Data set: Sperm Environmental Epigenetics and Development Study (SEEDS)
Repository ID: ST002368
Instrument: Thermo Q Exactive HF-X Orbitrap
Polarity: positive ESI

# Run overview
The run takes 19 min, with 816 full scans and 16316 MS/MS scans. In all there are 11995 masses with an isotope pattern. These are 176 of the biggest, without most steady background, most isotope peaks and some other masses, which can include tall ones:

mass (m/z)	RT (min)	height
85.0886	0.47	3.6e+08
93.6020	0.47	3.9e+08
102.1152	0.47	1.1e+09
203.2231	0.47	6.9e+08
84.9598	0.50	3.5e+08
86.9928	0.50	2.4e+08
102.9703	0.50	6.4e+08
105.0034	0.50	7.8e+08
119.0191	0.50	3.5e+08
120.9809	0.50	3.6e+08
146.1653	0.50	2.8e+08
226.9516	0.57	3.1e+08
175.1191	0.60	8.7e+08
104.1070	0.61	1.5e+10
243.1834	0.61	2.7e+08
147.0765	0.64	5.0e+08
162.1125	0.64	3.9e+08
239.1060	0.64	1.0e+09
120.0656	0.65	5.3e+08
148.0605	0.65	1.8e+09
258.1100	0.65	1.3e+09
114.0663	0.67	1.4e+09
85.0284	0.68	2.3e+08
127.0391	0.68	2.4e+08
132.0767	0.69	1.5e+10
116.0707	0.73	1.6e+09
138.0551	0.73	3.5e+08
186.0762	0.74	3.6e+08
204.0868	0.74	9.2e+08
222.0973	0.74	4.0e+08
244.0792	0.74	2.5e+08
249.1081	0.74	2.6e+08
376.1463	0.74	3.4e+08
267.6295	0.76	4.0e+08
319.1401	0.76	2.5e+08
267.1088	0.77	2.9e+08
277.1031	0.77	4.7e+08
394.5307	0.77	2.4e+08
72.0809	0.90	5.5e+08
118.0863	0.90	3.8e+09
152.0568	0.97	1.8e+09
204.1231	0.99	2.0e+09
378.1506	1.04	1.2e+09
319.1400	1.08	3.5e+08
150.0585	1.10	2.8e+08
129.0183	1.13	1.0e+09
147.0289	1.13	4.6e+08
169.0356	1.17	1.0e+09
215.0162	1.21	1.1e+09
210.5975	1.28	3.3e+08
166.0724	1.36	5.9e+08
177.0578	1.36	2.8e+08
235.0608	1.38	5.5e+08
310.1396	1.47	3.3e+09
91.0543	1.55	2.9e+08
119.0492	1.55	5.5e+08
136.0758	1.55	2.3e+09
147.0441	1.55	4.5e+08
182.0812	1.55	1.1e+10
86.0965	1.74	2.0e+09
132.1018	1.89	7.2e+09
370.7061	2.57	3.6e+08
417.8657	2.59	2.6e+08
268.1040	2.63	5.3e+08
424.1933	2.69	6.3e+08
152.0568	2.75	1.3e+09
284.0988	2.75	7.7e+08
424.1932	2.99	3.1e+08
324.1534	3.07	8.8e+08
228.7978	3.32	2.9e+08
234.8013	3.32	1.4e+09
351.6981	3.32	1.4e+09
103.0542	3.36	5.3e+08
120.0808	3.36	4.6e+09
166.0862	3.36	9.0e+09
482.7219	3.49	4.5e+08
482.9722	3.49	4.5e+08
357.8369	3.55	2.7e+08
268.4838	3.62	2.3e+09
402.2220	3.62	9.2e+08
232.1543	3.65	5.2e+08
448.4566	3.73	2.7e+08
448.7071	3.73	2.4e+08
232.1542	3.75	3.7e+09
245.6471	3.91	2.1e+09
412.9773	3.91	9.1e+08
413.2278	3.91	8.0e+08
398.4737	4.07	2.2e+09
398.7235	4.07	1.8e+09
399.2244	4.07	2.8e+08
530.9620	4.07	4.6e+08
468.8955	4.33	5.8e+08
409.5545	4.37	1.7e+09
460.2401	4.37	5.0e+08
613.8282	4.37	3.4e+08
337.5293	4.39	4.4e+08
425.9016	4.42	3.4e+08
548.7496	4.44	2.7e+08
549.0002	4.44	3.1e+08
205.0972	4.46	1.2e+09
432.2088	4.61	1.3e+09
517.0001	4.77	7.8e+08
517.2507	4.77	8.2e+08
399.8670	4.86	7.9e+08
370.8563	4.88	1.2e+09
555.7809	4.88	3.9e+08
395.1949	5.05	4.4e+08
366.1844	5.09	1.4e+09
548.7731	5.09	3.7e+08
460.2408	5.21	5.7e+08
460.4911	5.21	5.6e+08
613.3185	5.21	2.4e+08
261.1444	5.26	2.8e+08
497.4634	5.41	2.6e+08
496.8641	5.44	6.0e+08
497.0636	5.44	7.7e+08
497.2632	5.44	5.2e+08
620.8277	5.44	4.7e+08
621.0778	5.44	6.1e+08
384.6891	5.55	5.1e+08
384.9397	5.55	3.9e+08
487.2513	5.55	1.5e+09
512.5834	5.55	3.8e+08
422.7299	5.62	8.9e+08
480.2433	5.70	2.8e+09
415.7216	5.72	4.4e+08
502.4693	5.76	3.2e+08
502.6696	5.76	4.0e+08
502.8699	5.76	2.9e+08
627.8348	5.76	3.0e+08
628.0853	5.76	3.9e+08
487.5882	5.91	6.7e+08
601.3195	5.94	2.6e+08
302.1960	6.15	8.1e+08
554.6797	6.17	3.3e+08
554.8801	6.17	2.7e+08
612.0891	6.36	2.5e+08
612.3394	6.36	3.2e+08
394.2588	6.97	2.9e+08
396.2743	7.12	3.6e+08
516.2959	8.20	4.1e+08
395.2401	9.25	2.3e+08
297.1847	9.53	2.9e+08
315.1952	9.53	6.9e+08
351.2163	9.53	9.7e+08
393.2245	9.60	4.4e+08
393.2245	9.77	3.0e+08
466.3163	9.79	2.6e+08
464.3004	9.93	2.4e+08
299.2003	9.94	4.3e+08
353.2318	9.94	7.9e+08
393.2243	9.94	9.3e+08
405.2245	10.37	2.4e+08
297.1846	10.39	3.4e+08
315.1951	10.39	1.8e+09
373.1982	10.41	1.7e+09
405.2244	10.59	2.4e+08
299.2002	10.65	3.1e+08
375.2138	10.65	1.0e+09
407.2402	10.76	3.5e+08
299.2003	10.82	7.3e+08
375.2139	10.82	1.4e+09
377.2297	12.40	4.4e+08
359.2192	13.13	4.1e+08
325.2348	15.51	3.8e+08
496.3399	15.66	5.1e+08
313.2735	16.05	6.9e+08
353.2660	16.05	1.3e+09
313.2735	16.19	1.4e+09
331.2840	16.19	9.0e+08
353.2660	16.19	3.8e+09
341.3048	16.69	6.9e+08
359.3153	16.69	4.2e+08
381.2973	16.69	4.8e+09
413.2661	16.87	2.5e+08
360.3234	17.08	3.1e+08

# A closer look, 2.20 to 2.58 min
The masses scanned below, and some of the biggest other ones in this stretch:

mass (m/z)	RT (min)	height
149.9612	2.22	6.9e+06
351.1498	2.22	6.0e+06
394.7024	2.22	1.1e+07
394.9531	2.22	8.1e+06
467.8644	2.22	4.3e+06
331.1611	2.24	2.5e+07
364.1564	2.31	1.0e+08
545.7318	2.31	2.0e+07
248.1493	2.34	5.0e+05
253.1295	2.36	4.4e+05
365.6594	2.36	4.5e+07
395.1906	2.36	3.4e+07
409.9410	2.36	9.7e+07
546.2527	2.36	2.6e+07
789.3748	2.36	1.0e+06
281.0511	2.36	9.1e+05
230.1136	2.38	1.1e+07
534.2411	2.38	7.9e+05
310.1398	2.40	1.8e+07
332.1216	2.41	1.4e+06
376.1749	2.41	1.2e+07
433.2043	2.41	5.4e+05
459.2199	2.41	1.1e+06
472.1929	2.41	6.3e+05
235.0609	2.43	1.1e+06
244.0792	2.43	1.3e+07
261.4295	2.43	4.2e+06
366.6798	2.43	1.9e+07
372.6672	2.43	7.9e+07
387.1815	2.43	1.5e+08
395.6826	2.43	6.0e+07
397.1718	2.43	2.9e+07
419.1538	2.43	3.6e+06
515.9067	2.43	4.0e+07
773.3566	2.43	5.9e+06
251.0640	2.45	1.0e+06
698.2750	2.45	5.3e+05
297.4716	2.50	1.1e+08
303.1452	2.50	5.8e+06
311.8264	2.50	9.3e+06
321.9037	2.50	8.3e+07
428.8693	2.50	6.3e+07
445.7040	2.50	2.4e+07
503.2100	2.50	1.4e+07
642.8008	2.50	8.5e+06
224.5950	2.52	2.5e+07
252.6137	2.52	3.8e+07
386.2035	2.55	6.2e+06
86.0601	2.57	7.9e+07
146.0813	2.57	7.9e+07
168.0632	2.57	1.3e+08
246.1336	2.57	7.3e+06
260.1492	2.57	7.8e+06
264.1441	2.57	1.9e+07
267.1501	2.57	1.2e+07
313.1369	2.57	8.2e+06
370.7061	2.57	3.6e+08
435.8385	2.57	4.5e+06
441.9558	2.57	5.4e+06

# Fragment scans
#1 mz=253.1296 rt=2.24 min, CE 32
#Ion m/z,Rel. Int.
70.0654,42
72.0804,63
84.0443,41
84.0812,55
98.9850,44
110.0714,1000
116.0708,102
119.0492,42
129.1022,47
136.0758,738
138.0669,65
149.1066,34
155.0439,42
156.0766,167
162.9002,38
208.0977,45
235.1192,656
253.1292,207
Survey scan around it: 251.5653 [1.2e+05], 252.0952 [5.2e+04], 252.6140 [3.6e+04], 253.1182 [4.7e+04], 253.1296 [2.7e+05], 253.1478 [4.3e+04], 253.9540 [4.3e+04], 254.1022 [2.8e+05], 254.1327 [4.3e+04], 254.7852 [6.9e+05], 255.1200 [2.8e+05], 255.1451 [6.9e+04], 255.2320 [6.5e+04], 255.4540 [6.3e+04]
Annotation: [M+H]+ of C11H16N4O3; a weak lead is Histidylproline, NC(Cc1c[nH]cn1)C(=O)N1CCCC1C(=O)O or something close to it. Likely class: Carboxylic acids and derivatives.
Fragment ions:
70.0654 C4H8N+
72.0804 C4H10N+
84.0443 C4H6NO+
84.0812 C5H10N+
110.0714 C5H8N3+
116.0708 C5H10NO2+
119.0492 C8H7O+
129.1022 C6H13N2O+
136.0758 C8H10NO+
138.0669 C6H8N3O+
156.0766 C6H10N3O2+ loss of C5H7NO
235.1192 C11H15N4O2+ loss of H2O
253.1292 C11H17N4O3+ precursor

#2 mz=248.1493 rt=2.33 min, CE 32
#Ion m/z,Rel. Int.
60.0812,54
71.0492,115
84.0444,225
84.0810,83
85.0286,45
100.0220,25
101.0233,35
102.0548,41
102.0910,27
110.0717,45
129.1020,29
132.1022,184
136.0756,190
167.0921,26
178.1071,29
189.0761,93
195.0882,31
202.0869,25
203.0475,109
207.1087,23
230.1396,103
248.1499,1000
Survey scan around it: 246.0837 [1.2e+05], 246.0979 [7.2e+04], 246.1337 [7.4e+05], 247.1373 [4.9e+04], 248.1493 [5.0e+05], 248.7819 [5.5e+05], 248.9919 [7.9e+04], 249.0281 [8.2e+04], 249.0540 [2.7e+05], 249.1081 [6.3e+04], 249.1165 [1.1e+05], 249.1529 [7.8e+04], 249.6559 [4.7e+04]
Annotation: Ion C11H22NO5+, likely [M+H]+ of C11H21NO5; structure open. The spectrum may be mixed.
Fragment ions:
60.0812 C3H10N+
71.0492 C4H7O+
84.0444 C4H6NO+
84.0810 C5H10N+
85.0286 C4H5O2+
101.0233 C4H5O3+
102.0548 C4H8NO2+
102.0910 C5H12NO+
132.1022 C6H14NO2+
136.0756 C8H10NO+
167.0921 C6H15O5+ loss of C5H7N
178.1071 C7H16NO4+ loss of C4H6O
189.0761 C8H13O5+ loss of C3H9N
230.1396 C11H20NO4+ loss of H2O
248.1499 C11H22NO5+ precursor

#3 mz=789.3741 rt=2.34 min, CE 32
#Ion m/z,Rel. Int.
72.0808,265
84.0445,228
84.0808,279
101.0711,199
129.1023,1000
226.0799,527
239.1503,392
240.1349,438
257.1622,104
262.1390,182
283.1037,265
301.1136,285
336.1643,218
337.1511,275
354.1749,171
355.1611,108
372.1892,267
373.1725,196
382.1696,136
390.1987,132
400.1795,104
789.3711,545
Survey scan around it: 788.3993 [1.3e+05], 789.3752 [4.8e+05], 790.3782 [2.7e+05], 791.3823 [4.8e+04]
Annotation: Ion C31H53N10O14+, likely [M+H]+ of C31H52N10O14; structure open.
Fragment ions:
72.0808 C4H10N+
84.0445 C4H6NO+
84.0808 C5H10N+
101.0711 C4H9N2O+
129.1023 C6H13N2O+
239.1503 C11H19N4O2+
240.1349 C11H18N3O3+
283.1037 C11H15N4O5+
400.1795 C11H26N7O9+
789.3711 C31H53N10O14+ precursor
Chance of each structure for C31H52N10O14 [M+H]+:
CC(C)C(NC(=O)CNC(=O)C(CC(N)=O)NC(=O)C(N)CCC(=O)O)C(=O)NC(CCC(N)=O)C(=O)NC(CCCCN)C(=O)NC(CC(=O)O)C(=O)O (in silico), p=11%
other, p=89%

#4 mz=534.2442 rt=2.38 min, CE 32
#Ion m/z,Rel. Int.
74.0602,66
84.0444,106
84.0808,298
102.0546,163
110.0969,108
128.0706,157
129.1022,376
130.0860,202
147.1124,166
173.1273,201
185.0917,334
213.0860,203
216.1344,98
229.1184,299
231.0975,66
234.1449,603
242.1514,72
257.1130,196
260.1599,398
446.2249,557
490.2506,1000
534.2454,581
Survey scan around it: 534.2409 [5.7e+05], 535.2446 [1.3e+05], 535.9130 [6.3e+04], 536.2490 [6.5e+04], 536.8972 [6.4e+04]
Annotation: By mass alone: 147.1124 C6H15N2O2+, 130.0860 C6H12NO2+, 129.1022 C6H13N2O+, 128.0706 C6H10NO2+, 110.0969 C7H12N+, 102.0546 C4H8NO2+, 84.0808 C5H10N+, 84.0444 C4H6NO+, 74.0602 C3H8NO+. No formula scored well. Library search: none.

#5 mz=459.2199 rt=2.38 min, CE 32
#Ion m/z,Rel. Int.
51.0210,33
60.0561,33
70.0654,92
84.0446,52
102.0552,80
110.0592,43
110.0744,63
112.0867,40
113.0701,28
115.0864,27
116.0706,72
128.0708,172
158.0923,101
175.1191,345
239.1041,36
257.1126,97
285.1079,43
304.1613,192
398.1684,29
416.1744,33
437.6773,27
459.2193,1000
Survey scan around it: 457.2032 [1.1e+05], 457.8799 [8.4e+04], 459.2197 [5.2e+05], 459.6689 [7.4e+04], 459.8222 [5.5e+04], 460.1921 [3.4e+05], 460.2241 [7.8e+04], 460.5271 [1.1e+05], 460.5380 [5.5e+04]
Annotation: Ion C18H31N6O8+, likely [M+H]+ of C18H30N6O8; structure open.
Fragment ions:
70.0654 C4H8N+
84.0446 C4H6NO+
102.0552 C4H8NO2+
112.0867 C5H10N3+
115.0864 C5H11N2O+
116.0706 C5H10NO2+
128.0708 C6H10NO2+
158.0923 C6H12N3O2+
175.1191 C6H15N4O2+
239.1041 C12H11N6+
257.1126 C11H17N2O5+
285.1079 C12H17N2O6+
304.1613 C11H22N5O5+
398.1684 C16H24N5O7+ loss of C2H7NO
459.2193 C18H31N6O8+ precursor

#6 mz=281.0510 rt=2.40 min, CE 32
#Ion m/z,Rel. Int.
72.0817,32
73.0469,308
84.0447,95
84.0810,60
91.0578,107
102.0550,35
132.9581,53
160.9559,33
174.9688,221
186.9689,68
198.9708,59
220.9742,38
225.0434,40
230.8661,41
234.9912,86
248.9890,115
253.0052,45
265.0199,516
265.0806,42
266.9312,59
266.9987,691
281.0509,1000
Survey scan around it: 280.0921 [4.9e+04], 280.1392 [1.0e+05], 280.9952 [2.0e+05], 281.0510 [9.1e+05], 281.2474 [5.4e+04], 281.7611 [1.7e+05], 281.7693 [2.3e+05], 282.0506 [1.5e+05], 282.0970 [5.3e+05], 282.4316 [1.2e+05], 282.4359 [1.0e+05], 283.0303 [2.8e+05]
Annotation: Likely siloxane background ion.

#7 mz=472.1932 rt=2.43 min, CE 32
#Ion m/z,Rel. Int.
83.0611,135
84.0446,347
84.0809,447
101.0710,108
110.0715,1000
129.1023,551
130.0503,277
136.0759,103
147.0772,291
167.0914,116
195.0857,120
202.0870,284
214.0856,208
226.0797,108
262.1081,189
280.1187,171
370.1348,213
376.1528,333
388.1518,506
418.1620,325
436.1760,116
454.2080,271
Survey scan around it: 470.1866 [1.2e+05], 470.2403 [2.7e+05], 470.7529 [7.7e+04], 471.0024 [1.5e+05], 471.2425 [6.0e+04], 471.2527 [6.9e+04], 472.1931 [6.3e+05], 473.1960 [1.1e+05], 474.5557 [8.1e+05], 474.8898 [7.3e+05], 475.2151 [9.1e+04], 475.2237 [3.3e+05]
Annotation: Precursor loses 3 H2O to 418.1620. By mass alone: 136.0759 C8H10NO+, 130.0503 C5H8NO3+, 129.1023 C6H13N2O+, 110.0715 C5H8N3+, 101.0710 C4H9N2O+, 84.0809 C5H10N+, 84.0446 C4H6NO+. No formula scored well. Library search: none.

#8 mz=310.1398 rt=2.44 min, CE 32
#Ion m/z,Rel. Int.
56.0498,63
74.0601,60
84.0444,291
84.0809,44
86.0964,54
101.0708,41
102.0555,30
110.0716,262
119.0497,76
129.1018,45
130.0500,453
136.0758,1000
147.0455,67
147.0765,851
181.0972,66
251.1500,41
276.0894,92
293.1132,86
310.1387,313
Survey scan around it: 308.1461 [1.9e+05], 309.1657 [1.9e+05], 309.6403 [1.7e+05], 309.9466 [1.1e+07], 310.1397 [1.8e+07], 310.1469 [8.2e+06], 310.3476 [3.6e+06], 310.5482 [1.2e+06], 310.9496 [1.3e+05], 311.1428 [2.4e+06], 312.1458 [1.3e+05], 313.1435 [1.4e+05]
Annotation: [M+H]+ of C14H19N3O5; probably tyrosylglutamine, NC(=O)CCC(NC(=O)C(N)Cc1ccc(O)cc1)C(=O)O or a near isomer. Likely class: Carboxylic acids and derivatives. The spectrum may be mixed.
Fragment ions:
56.0498 C3H6N+
74.0601 C3H8NO+
84.0444 C4H6NO+
84.0809 C5H10N+
86.0964 C5H12N+
101.0708 C4H9N2O+
110.0716 C5H8N3+
119.0497 C8H7O+
129.1018 C6H13N2O+
130.0500 C5H8NO3+
136.0758 C8H10NO+
147.0765 C5H11N2O3+
181.0972 C9H13N2O2+
293.1132 C14H17N2O5+ loss of NH3
310.1387 C14H20N3O5+ precursor

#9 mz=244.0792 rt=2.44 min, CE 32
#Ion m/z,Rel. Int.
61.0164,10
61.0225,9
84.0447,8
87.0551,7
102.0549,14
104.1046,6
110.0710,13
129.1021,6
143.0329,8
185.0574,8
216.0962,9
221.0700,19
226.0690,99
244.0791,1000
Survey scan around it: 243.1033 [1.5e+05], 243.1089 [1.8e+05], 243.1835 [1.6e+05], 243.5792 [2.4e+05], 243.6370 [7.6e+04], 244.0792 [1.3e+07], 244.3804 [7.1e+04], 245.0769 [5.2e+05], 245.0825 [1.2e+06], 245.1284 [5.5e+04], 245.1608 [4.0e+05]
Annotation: Ion C8H15NNaO6+, likely [M+Na]+ of C8H15NO6; structure open. Likely class: Organooxygen compounds. A better scan would help confirm this.
Fragment ions:
84.0447 C4H6NO+
102.0549 C4H8NO2+
226.0690 C8H13NNaO5+ loss of H2O
244.0791 C8H15NNaO6+ precursor
Chance of each structure for C8H15NO6 [M+Na]+:
N-Acetyl-D-Mannosamine, CC(=O)NC(C=O)C(O)C(O)C(O)CO, p=8%
N-acetylglucosamine, CC(=O)NC1C(O)OC(CO)C(O)C1O, p=5%
other, p=87%

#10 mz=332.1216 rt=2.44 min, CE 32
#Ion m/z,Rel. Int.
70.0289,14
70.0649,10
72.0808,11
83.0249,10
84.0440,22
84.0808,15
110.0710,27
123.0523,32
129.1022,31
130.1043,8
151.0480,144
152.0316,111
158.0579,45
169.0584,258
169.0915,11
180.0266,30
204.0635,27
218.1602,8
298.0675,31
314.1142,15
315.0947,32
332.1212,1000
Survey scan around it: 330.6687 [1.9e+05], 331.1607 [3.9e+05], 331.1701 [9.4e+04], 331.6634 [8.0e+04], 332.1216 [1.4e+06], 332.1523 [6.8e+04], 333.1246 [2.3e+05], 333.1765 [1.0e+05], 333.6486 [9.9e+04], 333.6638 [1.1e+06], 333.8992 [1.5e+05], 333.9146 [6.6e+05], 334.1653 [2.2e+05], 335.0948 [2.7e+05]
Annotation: [M+Na]+ of C14H19N3O5; probably tyrosylglutamine, NC(=O)CCC(NC(=O)C(N)Cc1ccc(O)cc1)C(=O)O or a near isomer. Likely class: Carboxylic acids and derivatives.
Fragment ions:
70.0289 C3H4NO+
72.0808 C4H10N+
84.0440 C4H6NO+
84.0808 C5H10N+
110.0710 C5H8N3+
123.0523 C4H8N2NaO+
129.1022 C6H13N2O+
151.0480 C5H8N2NaO2+
152.0316 C5H7NNaO3+
158.0579 C8H9NNaO+
169.0584 C5H10N2NaO3+
180.0266 C6H7NNaO4+
204.0635 C9H11NNaO3+
315.0947 C14H16N2NaO5+ loss of NH3
332.1212 C14H19N3NaO5+ precursor

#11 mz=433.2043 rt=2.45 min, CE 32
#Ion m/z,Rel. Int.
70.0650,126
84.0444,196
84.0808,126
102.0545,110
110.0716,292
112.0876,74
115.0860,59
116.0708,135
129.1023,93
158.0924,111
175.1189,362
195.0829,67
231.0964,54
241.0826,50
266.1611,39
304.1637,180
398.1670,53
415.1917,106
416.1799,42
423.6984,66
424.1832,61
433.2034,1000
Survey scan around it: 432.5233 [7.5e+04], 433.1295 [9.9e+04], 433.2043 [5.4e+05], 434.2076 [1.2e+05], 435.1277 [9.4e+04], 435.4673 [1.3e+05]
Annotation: [M+H]+ of C16H28N6O8; a weak lead is glutamylglutamylarginine, NC(N)=NCCCC(NC(=O)C(CCC(=O)O)NC(=O)C(N)CCC(=O)O)C(=O)O or something close to it. Likely class: Polypeptides.
Fragment ions:
70.0650 C4H8N+
84.0444 C4H6NO+
84.0808 C5H10N+
102.0545 C4H8NO2+
110.0716 C5H8N3+
112.0876 C5H10N3+
115.0860 C5H11N2O+
116.0708 C5H10NO2+
129.1023 C6H13N2O+
158.0924 C6H12N3O2+
175.1189 C6H15N4O2+
231.0964 C7H13N5O4+•
241.0826 C10H13N2O5+
266.1611 C12H20N5O2+
398.1670 C16H24N5O7+ loss of H2O + NH3
433.2034 C16H29N6O8+ precursor
Chance of each structure for C16H28N6O8 [M+H]+:
glutamylglutamylarginine, NC(N)=NCCCC(NC(=O)C(CCC(=O)O)NC(=O)C(N)CCC(=O)O)C(=O)O, p=43%
other, p=57%

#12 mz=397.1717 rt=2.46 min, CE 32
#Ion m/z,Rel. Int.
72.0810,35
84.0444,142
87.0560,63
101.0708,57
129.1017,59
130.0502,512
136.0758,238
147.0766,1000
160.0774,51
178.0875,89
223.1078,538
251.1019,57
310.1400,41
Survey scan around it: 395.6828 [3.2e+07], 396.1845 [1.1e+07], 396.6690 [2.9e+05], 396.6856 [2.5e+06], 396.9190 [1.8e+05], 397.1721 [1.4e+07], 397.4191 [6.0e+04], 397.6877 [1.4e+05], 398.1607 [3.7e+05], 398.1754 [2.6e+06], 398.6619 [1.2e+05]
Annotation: [M+H]+ of C17H24N4O7; probably Ser-Tyr-Gln, NC(=O)CCC(NC(=O)C(Cc1ccc(O)cc1)NC(=O)C(N)CO)C(=O)O or a near isomer. Likely class: Polypeptides.
Fragment ions:
84.0444 C4H6NO+
87.0560 C3H7N2O+
101.0708 C4H9N2O+
129.1017 C6H13N2O+
130.0502 C5H8NO3+
136.0758 C8H10NO+
147.0766 C5H11N2O3+
223.1078 C11H15N2O3+
251.1019 C12H15N2O4+
310.1400 C14H20N3O5+ loss of C3H5NO2

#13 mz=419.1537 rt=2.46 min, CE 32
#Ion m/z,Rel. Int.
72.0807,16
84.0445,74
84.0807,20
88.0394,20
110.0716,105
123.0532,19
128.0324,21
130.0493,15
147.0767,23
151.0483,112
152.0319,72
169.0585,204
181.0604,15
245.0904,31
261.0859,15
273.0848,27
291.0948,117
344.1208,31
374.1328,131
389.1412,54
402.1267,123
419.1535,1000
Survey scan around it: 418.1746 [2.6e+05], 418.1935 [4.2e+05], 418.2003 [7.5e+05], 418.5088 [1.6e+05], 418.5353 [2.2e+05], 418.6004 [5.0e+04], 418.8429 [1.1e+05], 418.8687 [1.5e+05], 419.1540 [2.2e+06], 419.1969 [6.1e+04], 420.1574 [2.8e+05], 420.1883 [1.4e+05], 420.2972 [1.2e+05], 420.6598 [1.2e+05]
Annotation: Comes out with scan 12, and the two masses fit one molecule, C17H24N4O7, as [M+H]+ there and [M+Na]+ here. [M+Na]+ of C17H24N4O7; a weak lead is Ser-Tyr-Gln, NC(=O)CCC(NC(=O)C(Cc1ccc(O)cc1)NC(=O)C(N)CO)C(=O)O or something close to it. Likely class: Polypeptides.
Fragment ions:
72.0807 C4H10N+
84.0445 C4H6NO+
84.0807 C5H10N+
88.0394 C3H6NO2+
110.0716 C5H8N3+
123.0532 C4H8N2NaO+
128.0324 C3H7NNaO3+
130.0493 C5H8NO3+
147.0767 C5H11N2O3+
151.0483 C5H8N2NaO2+
152.0319 C5H7NNaO3+
169.0585 C5H10N2NaO3+
181.0604 C8H9N2O3+
245.0904 C11H14N2NaO3+
273.0848 C12H14N2NaO4+
344.1208 C15H19N3NaO5+ loss of C2H5NO2
374.1328 C16H21N3NaO6+ loss of CH3NO
402.1267 C17H21N3NaO7+ loss of NH3
419.1535 C17H24N4NaO7+ precursor
Chance of each structure for C17H24N4O7 [M+Na]+:
Ser-Tyr-Gln, NC(=O)CCC(NC(=O)C(Cc1ccc(O)cc1)NC(=O)C(N)CO)C(=O)O, p=41%
other, p=59%

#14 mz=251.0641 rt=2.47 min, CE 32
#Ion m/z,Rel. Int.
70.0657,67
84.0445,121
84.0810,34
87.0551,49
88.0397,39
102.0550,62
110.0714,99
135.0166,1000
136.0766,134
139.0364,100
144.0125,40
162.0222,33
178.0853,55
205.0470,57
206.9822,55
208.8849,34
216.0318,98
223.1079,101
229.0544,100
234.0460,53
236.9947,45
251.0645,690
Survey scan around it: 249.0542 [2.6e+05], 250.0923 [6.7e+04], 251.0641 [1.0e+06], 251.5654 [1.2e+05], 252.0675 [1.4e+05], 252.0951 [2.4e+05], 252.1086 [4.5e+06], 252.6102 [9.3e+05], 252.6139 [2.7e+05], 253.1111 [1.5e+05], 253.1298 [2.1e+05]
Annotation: [M+Na]+ of C9H12N2O5; a weak lead is deoxyuridine, O=c1ccn(C2CC(O)C(CO)O2)c(=O)[nH]1 or something close to it.
Fragment ions:
70.0657 C4H8N+
84.0445 C4H6NO+
87.0551 C3H7N2O+
102.0550 C4H8NO2+
135.0166 C4H4N2NaO2+
136.0766 C8H10NO+
139.0364 C5H8NaO3+
251.0645 C9H12N2NaO5+ precursor
Chance of each structure for C9H12N2O5 [M+Na]+:
deoxyuridine, O=c1ccn(C2CC(O)C(CO)O2)c(=O)[nH]1, p=39%
other, p=61%

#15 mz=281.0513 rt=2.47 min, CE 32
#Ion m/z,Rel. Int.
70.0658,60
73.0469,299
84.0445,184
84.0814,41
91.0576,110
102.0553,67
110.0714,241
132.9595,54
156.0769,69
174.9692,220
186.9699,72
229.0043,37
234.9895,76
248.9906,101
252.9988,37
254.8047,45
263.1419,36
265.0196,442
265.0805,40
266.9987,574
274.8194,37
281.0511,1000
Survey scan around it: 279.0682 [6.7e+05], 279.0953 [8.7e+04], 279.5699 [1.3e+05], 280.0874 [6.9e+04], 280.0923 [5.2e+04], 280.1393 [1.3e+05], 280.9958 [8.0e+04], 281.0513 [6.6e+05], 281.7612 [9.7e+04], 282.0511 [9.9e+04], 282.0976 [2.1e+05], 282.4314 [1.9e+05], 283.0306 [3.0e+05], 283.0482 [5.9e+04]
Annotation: Likely siloxane background ion.

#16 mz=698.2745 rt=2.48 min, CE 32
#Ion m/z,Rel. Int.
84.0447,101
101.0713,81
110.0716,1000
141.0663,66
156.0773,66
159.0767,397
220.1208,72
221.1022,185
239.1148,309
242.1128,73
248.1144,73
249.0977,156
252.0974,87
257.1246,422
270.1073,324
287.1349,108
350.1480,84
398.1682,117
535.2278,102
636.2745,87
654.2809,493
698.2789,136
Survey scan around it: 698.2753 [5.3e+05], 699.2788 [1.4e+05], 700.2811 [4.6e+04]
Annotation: By mass alone: 159.0767 C6H11N2O3+, 141.0663 C6H9N2O2+, 110.0716 C5H8N3+, 101.0713 C4H9N2O+, 84.0447 C4H6NO+. No formula scored well. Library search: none.

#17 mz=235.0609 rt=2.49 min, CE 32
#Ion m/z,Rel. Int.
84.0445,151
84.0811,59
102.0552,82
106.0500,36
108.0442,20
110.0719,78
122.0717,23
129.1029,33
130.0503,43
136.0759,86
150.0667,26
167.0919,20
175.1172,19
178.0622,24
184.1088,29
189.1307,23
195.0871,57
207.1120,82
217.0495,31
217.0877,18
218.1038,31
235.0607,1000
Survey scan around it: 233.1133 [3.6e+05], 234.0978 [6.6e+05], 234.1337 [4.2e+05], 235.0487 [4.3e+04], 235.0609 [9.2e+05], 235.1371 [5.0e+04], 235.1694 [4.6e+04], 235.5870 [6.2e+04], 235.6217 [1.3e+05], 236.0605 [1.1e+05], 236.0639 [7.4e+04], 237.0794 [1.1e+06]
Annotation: Precursor loses H2O to 217.0495. By mass alone: 130.0503 C5H8NO3+, 122.0717 C6H8N3+, 106.0500 C3H8NO3+, 102.0552 C4H8NO2+, 84.0811 C5H10N+, 84.0445 C4H6NO+. No formula scored well. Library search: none.

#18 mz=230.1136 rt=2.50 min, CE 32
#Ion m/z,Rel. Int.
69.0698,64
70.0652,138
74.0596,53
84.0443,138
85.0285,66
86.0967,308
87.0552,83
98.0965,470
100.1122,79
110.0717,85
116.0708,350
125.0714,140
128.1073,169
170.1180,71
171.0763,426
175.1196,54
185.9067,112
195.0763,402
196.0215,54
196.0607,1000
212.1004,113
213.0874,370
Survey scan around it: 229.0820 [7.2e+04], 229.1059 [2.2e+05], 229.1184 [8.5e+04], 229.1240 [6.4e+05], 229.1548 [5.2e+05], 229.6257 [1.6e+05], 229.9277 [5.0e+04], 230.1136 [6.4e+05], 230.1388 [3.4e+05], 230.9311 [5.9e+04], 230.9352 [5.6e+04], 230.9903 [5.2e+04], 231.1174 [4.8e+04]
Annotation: Ion C9H16N3O4+, likely [M+H]+ of C9H15N3O4; structure open. Likely class: Carboxylic acids and derivatives.
Fragment ions:
69.0698 C5H9+
70.0652 C4H8N+
74.0596 C3H8NO+
84.0443 C4H6NO+
85.0285 C4H5O2+
86.0967 C5H12N+
87.0552 C3H7N2O+
98.0965 C6H12N+
100.1122 C6H14N+
110.0717 C5H8N3+
116.0708 C5H10NO2+
125.0714 C6H9N2O+
128.1073 C7H14NO+
171.0763 C7H11N2O3+ loss of C2H5NO
195.0763 C9H11N2O3+ loss of H2O + NH3
213.0874 C9H13N2O4+ loss of NH3
Chance of each structure for C9H15N3O4 [M+H]+:
asparagylproline, NC(=O)CC(N)C(=O)N1CCCC1C(=O)O, p=15%
other, p=85%

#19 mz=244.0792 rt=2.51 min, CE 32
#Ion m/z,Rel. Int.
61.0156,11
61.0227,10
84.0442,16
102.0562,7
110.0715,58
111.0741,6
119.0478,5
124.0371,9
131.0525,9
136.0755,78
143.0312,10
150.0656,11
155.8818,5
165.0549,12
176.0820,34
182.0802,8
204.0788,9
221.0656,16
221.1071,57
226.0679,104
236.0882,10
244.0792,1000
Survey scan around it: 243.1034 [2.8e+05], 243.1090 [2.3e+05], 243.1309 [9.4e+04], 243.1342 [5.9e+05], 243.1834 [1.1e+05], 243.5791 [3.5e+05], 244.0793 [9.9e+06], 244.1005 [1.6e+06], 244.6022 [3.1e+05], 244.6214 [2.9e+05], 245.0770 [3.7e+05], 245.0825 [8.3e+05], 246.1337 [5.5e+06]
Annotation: Composition C8H15NNaO6+; not identified further. A better scan would help confirm this.

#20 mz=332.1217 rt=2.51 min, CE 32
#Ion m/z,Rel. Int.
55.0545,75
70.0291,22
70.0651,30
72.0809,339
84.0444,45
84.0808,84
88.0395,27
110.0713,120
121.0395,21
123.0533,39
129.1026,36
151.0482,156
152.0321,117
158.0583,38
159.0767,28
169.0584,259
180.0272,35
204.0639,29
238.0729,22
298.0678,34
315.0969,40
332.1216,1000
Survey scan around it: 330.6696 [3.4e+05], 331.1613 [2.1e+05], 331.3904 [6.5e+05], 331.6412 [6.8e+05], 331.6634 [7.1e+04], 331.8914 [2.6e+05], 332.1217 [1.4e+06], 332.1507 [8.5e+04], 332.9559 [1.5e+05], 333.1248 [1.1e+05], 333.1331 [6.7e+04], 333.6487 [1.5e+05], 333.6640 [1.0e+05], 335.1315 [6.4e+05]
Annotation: [M+Na]+ of C14H19N3O5; a weak lead is tyrosylglutamine, NC(=O)CCC(NC(=O)C(N)Cc1ccc(O)cc1)C(=O)O or something close to it. Likely class: Carboxylic acids and derivatives. The spectrum may be mixed.
Fragment ions:
55.0545 C4H7+
70.0291 C3H4NO+
70.0651 C4H8N+
72.0809 C4H10N+
84.0444 C4H6NO+
84.0808 C5H10N+
88.0395 C3H6NO2+
110.0713 C5H8N3+
121.0395 C6H5N2O+
123.0533 C4H8N2NaO+
129.1026 C6H13N2O+
151.0482 C5H8N2NaO2+
152.0321 C5H7NNaO3+
158.0583 C8H9NNaO+
159.0767 C6H11N2O3+
169.0584 C5H10N2NaO3+
180.0272 C6H7NNaO4+
204.0639 C9H11NNaO3+
332.1216 C14H19N3NaO5+ precursor

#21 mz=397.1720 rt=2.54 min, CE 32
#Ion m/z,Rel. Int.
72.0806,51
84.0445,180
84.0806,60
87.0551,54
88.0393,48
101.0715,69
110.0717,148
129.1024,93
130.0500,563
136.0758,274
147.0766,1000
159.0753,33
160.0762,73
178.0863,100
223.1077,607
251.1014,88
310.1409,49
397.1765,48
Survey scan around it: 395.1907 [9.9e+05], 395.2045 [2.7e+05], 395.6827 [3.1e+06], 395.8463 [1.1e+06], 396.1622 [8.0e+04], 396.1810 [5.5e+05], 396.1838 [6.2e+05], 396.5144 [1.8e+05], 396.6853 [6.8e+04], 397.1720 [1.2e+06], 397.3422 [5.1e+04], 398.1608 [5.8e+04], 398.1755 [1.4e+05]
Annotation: [M+H]+ of C17H24N4O7; probably Ser-Tyr-Gln, NC(=O)CCC(NC(=O)C(Cc1ccc(O)cc1)NC(=O)C(N)CO)C(=O)O or a near isomer. Likely class: Polypeptides.
Fragment ions:
72.0806 C4H10N+
84.0445 C4H6NO+
84.0806 C5H10N+
87.0551 C3H7N2O+
88.0393 C3H6NO2+
101.0715 C4H9N2O+
110.0717 C5H8N3+
129.1024 C6H13N2O+
130.0500 C5H8NO3+
136.0758 C8H10NO+
147.0766 C5H11N2O3+
160.0762 C10H10NO+
178.0863 C10H12NO2+
223.1077 C11H15N2O3+
310.1409 C14H20N3O5+ loss of C3H5NO2
397.1765 C17H25N4O7+ precursor

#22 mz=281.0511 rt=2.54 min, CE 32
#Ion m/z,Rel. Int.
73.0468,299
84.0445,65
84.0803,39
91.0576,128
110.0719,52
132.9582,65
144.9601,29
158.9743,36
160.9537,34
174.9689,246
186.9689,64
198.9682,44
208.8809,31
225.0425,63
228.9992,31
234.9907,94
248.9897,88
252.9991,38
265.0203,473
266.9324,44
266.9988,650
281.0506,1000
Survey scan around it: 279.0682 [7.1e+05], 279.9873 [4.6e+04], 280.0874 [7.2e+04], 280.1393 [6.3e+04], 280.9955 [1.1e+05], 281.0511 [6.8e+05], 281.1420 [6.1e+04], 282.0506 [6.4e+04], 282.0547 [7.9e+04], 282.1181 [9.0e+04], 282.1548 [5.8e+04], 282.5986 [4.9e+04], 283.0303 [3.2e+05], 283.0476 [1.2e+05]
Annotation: Likely siloxane background ion.

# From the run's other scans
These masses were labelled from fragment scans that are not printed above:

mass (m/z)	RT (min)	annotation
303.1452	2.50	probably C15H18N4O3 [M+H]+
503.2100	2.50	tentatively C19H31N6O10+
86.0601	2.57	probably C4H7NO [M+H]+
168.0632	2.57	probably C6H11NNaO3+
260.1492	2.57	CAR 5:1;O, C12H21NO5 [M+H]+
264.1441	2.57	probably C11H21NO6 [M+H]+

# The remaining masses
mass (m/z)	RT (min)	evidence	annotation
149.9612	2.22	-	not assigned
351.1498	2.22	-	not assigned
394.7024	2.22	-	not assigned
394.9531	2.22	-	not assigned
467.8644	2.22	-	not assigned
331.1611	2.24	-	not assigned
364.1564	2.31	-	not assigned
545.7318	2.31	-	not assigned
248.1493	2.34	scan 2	probably C11H21NO5 [M+H]+ (the spectrum may be mixed)
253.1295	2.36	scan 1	tentatively Histidylproline or an isomer, C11H16N4O3 [M+H]+
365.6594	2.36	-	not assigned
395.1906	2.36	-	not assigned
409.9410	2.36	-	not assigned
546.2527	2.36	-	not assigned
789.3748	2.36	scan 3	probably C31H52N10O14 [M+H]+
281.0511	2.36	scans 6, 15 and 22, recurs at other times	probably a siloxane background ion (perhaps background, or a peak's tail)
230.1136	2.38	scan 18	probably C9H15N3O4 [M+H]+
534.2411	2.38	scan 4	not assigned
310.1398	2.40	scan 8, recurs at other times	likely tyrosylglutamine or an isomer, C14H19N3O5 [M+H]+ (the spectrum may be mixed) (perhaps background, or a peak's tail)
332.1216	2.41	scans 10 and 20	likely tyrosylglutamine or an isomer, C14H19N3O5 [M+Na]+
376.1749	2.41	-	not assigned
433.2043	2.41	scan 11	tentatively glutamylglutamylarginine or an isomer, C16H28N6O8 [M+H]+
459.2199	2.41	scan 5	probably C18H30N6O8 [M+H]+
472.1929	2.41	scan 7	not assigned
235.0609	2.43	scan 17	not assigned
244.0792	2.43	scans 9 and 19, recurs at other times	probably C8H15NO6 [M+Na]+ (perhaps background, or a peak's tail)
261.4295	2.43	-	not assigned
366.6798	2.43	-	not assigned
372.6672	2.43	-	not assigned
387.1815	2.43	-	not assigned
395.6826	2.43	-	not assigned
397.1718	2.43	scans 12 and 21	likely Ser-Tyr-Gln or an isomer, C17H24N4O7 [M+H]+
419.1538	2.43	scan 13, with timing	probably [M+Na]+ of the molecule that gives 397.1718 (likely Ser-Tyr-Gln or an isomer)
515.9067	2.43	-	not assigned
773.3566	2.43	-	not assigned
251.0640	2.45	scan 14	tentatively deoxyuridine or an isomer, C9H12N2O5 [M+Na]+
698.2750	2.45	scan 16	not assigned
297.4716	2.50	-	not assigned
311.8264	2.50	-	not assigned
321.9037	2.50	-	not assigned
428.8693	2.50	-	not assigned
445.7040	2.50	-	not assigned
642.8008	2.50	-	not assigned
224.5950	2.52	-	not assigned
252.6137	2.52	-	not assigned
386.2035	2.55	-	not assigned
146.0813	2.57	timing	probably [M+H]+ of the molecule that gives 168.0632 (C6H11NO3)
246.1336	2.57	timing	probably [M+H-H2O]+ of the molecule that gives 264.1441 (C11H21NO6)
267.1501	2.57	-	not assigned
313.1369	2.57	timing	probably [2M+Na]+ of the molecule that gives 168.0632 (C6H11NO3)
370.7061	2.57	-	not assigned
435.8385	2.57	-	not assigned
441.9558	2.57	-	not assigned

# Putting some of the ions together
- At 2.43 min, 2 masses probably come from one molecule, likely Ser-Tyr-Gln or an isomer (C17H24N4O7): 397.1718 [M+H]+ and 419.1538 [M+Na]+.
- At 2.57 min, 2 masses probably come from one molecule, C11H21NO6: 264.1441 [M+H]+ and 246.1336 [M+H-H2O]+.
- At 2.57 min, 3 masses probably come from one molecule, C6H11NO3: 168.0632 [M+Na]+, 146.0813 [M+H]+ and 313.1369 [2M+Na]+.